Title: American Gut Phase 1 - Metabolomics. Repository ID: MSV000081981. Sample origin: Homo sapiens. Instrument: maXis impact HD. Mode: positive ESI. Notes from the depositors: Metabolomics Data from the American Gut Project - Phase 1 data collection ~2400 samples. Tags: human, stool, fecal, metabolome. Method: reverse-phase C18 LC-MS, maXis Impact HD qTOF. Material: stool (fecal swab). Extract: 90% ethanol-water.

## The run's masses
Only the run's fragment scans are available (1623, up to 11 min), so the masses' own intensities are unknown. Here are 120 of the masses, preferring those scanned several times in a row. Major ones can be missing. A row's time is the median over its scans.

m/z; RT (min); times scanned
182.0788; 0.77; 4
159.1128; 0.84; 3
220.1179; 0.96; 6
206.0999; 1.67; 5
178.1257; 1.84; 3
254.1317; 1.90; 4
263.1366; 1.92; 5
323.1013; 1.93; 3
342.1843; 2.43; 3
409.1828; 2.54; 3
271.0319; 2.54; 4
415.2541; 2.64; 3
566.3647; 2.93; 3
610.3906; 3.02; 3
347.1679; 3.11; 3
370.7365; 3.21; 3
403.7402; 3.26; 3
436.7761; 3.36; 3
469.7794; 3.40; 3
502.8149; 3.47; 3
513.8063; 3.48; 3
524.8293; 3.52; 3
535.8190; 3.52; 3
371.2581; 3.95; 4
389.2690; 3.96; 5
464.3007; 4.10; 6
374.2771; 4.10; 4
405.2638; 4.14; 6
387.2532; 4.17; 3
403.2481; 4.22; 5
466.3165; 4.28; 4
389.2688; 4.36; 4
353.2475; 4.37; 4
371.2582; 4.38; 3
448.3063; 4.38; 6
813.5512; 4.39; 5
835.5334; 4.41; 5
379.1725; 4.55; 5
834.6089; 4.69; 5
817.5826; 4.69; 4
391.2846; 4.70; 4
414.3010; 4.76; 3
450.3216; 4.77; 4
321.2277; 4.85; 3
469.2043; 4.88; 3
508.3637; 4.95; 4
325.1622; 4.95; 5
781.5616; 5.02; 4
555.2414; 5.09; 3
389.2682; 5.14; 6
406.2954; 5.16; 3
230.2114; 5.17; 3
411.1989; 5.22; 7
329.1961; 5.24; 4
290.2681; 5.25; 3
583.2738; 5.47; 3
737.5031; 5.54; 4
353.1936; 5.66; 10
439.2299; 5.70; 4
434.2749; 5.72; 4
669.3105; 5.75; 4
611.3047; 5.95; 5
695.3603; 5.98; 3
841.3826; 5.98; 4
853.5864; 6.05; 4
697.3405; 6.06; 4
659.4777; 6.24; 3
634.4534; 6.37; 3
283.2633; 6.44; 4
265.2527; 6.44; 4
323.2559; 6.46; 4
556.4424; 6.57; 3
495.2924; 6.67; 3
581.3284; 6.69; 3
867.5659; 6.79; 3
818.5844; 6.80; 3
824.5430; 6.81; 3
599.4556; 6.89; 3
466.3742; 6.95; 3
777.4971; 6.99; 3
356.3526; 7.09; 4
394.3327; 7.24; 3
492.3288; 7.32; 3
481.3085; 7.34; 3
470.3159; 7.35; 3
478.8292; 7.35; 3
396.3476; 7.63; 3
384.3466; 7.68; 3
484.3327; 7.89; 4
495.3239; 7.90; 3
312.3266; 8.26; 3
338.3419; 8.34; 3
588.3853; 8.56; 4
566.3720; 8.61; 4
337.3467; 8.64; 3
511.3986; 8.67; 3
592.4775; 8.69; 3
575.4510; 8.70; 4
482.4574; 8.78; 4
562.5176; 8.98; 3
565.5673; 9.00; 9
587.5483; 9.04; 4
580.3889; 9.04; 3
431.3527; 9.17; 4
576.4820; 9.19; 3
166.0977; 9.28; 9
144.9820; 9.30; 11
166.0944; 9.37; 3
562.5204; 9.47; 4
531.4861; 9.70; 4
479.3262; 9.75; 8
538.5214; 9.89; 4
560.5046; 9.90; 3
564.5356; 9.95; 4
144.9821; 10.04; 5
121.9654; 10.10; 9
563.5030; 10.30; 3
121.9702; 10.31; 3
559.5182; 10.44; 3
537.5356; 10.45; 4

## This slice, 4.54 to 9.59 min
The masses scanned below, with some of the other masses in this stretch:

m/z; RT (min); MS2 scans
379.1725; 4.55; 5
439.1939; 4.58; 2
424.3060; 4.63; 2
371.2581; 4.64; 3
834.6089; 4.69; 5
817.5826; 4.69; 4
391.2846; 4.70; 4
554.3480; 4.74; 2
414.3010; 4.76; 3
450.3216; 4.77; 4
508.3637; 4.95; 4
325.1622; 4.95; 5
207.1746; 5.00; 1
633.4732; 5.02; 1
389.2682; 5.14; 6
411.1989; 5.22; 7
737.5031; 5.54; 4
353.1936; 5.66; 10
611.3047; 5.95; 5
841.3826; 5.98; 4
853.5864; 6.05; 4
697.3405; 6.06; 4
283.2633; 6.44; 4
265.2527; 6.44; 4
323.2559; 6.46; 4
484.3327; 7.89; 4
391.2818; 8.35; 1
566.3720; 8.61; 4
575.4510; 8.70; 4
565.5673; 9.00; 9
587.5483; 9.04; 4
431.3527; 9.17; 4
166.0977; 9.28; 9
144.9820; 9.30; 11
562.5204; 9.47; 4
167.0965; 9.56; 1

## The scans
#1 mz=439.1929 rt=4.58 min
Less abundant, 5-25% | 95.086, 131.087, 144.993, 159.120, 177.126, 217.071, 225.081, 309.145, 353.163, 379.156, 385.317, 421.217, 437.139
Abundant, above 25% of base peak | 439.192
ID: Best ion formula, uncertain: C20H32NaO9+. A better scan would help confirm this.

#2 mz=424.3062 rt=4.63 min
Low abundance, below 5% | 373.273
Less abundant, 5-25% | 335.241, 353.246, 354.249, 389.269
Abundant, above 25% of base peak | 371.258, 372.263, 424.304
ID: C24H42NO5+; most likely C24H38O5 as [M+NH4]+. No structure assigned. A better scan would help confirm this. Estimated probability 0.79.
Peaks: m/z 371.258 C24H35O3+ loss of 2 H2O + NH3 | m/z 389.269 C24H37O4+ loss of H2O + NH3 | m/z 424.304 C24H42NO5+ precursor
Structure candidates for C24H38O5 [M+NH4]+, most likely first: 0.23 3-alpha-7-beta-12-keto, CC(CCC(=O)O)C1CCC2C3C(O)CC4CC(O)CCC4(C)C3CC(=O)C12C | 0.15 7-Ketodeoxycholic acid, CC(CCC(=O)O)C1CCC2C3C(=O)CC4CC(O)CCC4(C)C3CC(O)C12C | 0.05 3beta,7alpha,12alpha-Trihydroxychol-5-en-24-oic Acid, CC(CCC(=O)O)C1CCC2C3C(O)C=C4CC(O)CCC4(C)C3CC(O)C12C | 0.04 CC(CCC(=O)O)C1CCC2C3C(O)CC4CC(O)CCC4(C)C3C(=O)CC12C | 0.03 3-Dehydrocholic acid, CC(CCC(=O)O)C1CCC2C3C(O)CC4CC(=O)CCC4(C)C3CC(O)C12C | 0.50 none of these

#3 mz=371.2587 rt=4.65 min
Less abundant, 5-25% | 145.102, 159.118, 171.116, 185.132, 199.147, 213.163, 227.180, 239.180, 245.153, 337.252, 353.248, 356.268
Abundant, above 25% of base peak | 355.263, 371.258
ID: Appears at about the same time as scan 2, and the two masses fit one molecule, C24H38O5, as [M+NH4]+ there and [M+H-2H2O]+ here. The ion is then C24H35O3+.

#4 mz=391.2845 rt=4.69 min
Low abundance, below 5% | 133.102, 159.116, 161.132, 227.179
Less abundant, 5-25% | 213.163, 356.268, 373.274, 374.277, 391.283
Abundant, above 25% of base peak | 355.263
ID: [M+H-H2O]+ of C24H40O5; probably cholic acid, CC(CCC(=O)O)C1CCC2C3C(O)CC4CC(O)CCC4(C)C3CC(O)C12C or a near isomer. Estimated probability 0.77.
Peaks: m/z 159.116 C12H15+ | m/z 161.132 C12H17+ | m/z 227.179 C17H23+ | m/z 355.263 C24H35O2+ loss of 2 H2O | m/z 373.274 C24H37O3+ loss of H2O | m/z 391.283 C24H39O4+ precursor
Structure candidates, most likely first: 0.37 cholic acid, CC(CCC(=O)O)C1CCC2C3C(O)CC4CC(O)CCC4(C)C3CC(O)C12C as [M+H-H2O]+ | 0.04 CC(CCC(=O)O)C1CCC2C3CCC4CC(O)CCC4(C)C34OC4CC12C as [M+H]+ | 0.04 3beta-Hydroxy-11-oxo-5beta-cholan-24-oic Acid, CC(CCC(=O)O)C1CCC2C3CCC4CC(O)CCC4(C)C3C(=O)CC12C as [M+H]+ | 0.04 CC(CCC(=O)O)C1CCC2C3C(O)CC4CC(O)CCC4(C)C3C(O)CC12C as [M+H-H2O]+ | 0.04 3alpha,12alpha,15alpha-Trihydroxy-5beta-cholan-24-oic Acid, CC(CCC(=O)O)C1CC(O)C2C3CCC4CC(O)CCC4(C)C3CC(O)C12C as [M+H-H2O]+ | 0.47 none of these

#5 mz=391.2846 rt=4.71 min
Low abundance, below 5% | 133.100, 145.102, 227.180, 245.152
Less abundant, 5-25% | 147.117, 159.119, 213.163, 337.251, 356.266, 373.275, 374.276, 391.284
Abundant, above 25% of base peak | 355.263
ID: [M+H-H2O]+ of C24H40O5; probably cholic acid, CC(CCC(=O)O)C1CCC2C3C(O)CC4CC(O)CCC4(C)C3CC(O)C12C or a near isomer. Estimated probability 0.76.
Peaks: m/z 145.102 C11H13+ | m/z 147.117 C11H15+ | m/z 213.163 C16H21+ | m/z 227.180 C17H23+ | m/z 355.263 C24H35O2+ loss of 2 H2O | m/z 391.284 C24H39O4+ precursor
Structure candidates, most likely first: 0.36 cholic acid, CC(CCC(=O)O)C1CCC2C3C(O)CC4CC(O)CCC4(C)C3CC(O)C12C as [M+H-H2O]+ | 0.04 CC(CCC(=O)O)C1CCC2C3CCC4CC(O)CCC4(C)C34OC4CC12C as [M+H]+ | 0.04 3beta-Hydroxy-11-oxo-5beta-cholan-24-oic Acid, CC(CCC(=O)O)C1CCC2C3CCC4CC(O)CCC4(C)C3C(=O)CC12C as [M+H]+ | 0.04 CC(CCC(=O)O)C1CCC2C3C(O)CC4CC(O)CCC4(C)C3C(O)CC12C as [M+H-H2O]+ | 0.04 3alpha,12alpha,15alpha-Trihydroxy-5beta-cholan-24-oic Acid, CC(CCC(=O)O)C1CC(O)C2C3CCC4CC(O)CCC4(C)C3CC(O)C12C as [M+H-H2O]+ | 0.48 none of these

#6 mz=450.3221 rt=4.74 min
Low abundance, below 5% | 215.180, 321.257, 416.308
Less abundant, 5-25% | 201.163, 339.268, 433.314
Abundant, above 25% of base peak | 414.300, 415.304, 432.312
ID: C26H43NO5, seen as [M+H]+. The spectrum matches Glycoursodeoxycholic acid, CC(CCC(=O)NCC(=O)O)C1CCC2C3C(O)CC4CC(O)CCC4(C)C3CCC12C (MSI level 2).
Peaks: m/z 201.163 C15H21+ | m/z 215.180 C16H23+ | m/z 321.257 C24H33+ | m/z 339.268 C24H35O+ | m/z 414.300 C26H40NO3+ loss of 2 H2O

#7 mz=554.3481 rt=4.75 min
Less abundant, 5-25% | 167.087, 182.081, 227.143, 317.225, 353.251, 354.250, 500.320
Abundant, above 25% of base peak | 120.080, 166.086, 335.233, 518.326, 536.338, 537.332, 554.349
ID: C33H48NO6+; most likely C33H47NO6 as [M+H]+. No structure assigned. Estimated probability 0.78. Likely class: Steroids and steroid derivatives. A better scan would help confirm this.
Peaks: m/z 120.080 C8H10N+ | m/z 166.086 C9H12NO2+ | m/z 182.081 C9H12NO3+ | m/z 227.143 C16H19O+ | m/z 518.326 C33H44NO4+ loss of 2 H2O | m/z 536.338 C33H46NO5+ loss of H2O | m/z 554.349 C33H48NO6+ precursor
Structure candidates for C33H47NO6 [M+H]+, most likely first: 0.11 CC(CCC(=O)NC(Cc1ccccc1)C(=O)O)C1CCC2C3C(=O)CC4CC(O)CCC4(C)C3CC(O)C12C (in silico) | 0.03 CC(CCC(=O)NC(Cc1ccccc1)C(=O)O)C1CCC2C3C(=O)C(O)C4CC(O)CCC4(C)C3CCC12C (in silico) | 0.86 none of these

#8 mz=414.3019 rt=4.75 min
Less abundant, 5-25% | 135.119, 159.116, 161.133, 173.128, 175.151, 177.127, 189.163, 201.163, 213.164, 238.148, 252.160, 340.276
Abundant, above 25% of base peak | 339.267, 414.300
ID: Ion formula C26H40NO3+; adduct and structure open. A better scan would help confirm this.

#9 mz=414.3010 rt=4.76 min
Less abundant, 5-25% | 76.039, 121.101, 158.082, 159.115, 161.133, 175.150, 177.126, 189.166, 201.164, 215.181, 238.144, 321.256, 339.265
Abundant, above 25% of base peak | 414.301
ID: Ion formula C26H40NO3+; adduct and structure open. A better scan would help confirm this.

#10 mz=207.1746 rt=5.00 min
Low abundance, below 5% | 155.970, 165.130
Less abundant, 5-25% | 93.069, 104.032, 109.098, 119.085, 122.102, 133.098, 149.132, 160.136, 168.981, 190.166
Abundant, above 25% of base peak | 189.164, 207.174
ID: Ion formula C14H23O+; adduct and structure open.

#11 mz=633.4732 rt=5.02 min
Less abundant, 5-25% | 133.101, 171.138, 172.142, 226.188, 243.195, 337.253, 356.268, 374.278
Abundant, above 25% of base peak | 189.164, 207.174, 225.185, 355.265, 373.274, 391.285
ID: Small ions: 171.138 C10H19O2+.

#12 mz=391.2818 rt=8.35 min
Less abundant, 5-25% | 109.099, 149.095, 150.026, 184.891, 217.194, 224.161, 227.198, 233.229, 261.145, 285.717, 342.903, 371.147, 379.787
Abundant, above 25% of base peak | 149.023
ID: Best ion formula, uncertain: C22H40NaO4+.

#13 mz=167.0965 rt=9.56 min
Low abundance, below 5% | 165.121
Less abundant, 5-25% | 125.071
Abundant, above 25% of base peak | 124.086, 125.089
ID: No confident match or formula.

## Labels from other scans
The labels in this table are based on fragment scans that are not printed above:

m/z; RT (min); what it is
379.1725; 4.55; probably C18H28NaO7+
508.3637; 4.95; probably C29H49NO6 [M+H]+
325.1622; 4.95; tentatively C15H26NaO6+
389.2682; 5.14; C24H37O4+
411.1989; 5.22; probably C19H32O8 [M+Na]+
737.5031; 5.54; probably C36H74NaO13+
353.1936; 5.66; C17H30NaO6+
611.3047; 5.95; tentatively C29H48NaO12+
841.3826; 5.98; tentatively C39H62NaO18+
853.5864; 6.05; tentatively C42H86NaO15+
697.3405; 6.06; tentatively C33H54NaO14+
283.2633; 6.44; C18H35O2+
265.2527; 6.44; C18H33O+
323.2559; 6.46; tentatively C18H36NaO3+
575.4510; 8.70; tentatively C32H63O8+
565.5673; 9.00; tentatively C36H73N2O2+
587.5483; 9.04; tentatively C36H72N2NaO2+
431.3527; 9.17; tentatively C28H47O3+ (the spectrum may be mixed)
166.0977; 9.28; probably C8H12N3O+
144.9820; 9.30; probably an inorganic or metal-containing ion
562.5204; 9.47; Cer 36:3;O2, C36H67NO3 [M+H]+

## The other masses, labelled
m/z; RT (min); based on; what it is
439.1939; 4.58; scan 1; tentatively C20H32NaO9+
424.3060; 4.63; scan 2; probably C24H38O5 [M+NH4]+
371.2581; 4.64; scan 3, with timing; probably [M+H-2H2O]+ of the molecule that gives 424.3060 (C24H38O5)
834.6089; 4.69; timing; probably [2M+NH4]+ of the molecule that gives 391.2846 (likely cholic acid or an isomer)
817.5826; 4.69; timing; probably [2M+H]+ of the molecule that gives 391.2846 (likely cholic acid or an isomer)
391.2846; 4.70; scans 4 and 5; likely cholic acid or an isomer, C24H40O5 [M+H-H2O]+
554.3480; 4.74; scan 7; probably C33H47NO6 [M+H]+
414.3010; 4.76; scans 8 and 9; probably C26H40NO3+
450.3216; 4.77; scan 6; putatively Glycoursodeoxycholic acid, C26H43NO5 [M+H]+
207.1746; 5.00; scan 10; probably C14H23O+
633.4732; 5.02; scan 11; unknown
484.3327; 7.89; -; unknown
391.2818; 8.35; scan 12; tentatively C22H40NaO4+
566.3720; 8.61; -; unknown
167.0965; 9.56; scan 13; unknown

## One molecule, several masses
- At 4.63 min, 2 masses probably come from one molecule, C24H38O5: 424.3060 [M+NH4]+ and 371.2581 [M+H-2H2O]+.
- At 4.70 min, 3 masses probably come from one molecule, likely cholic acid or an isomer (C24H40O5): 391.2846 [M+H-H2O]+, 817.5826 [2M+H]+ and 834.6089 [2M+NH4]+.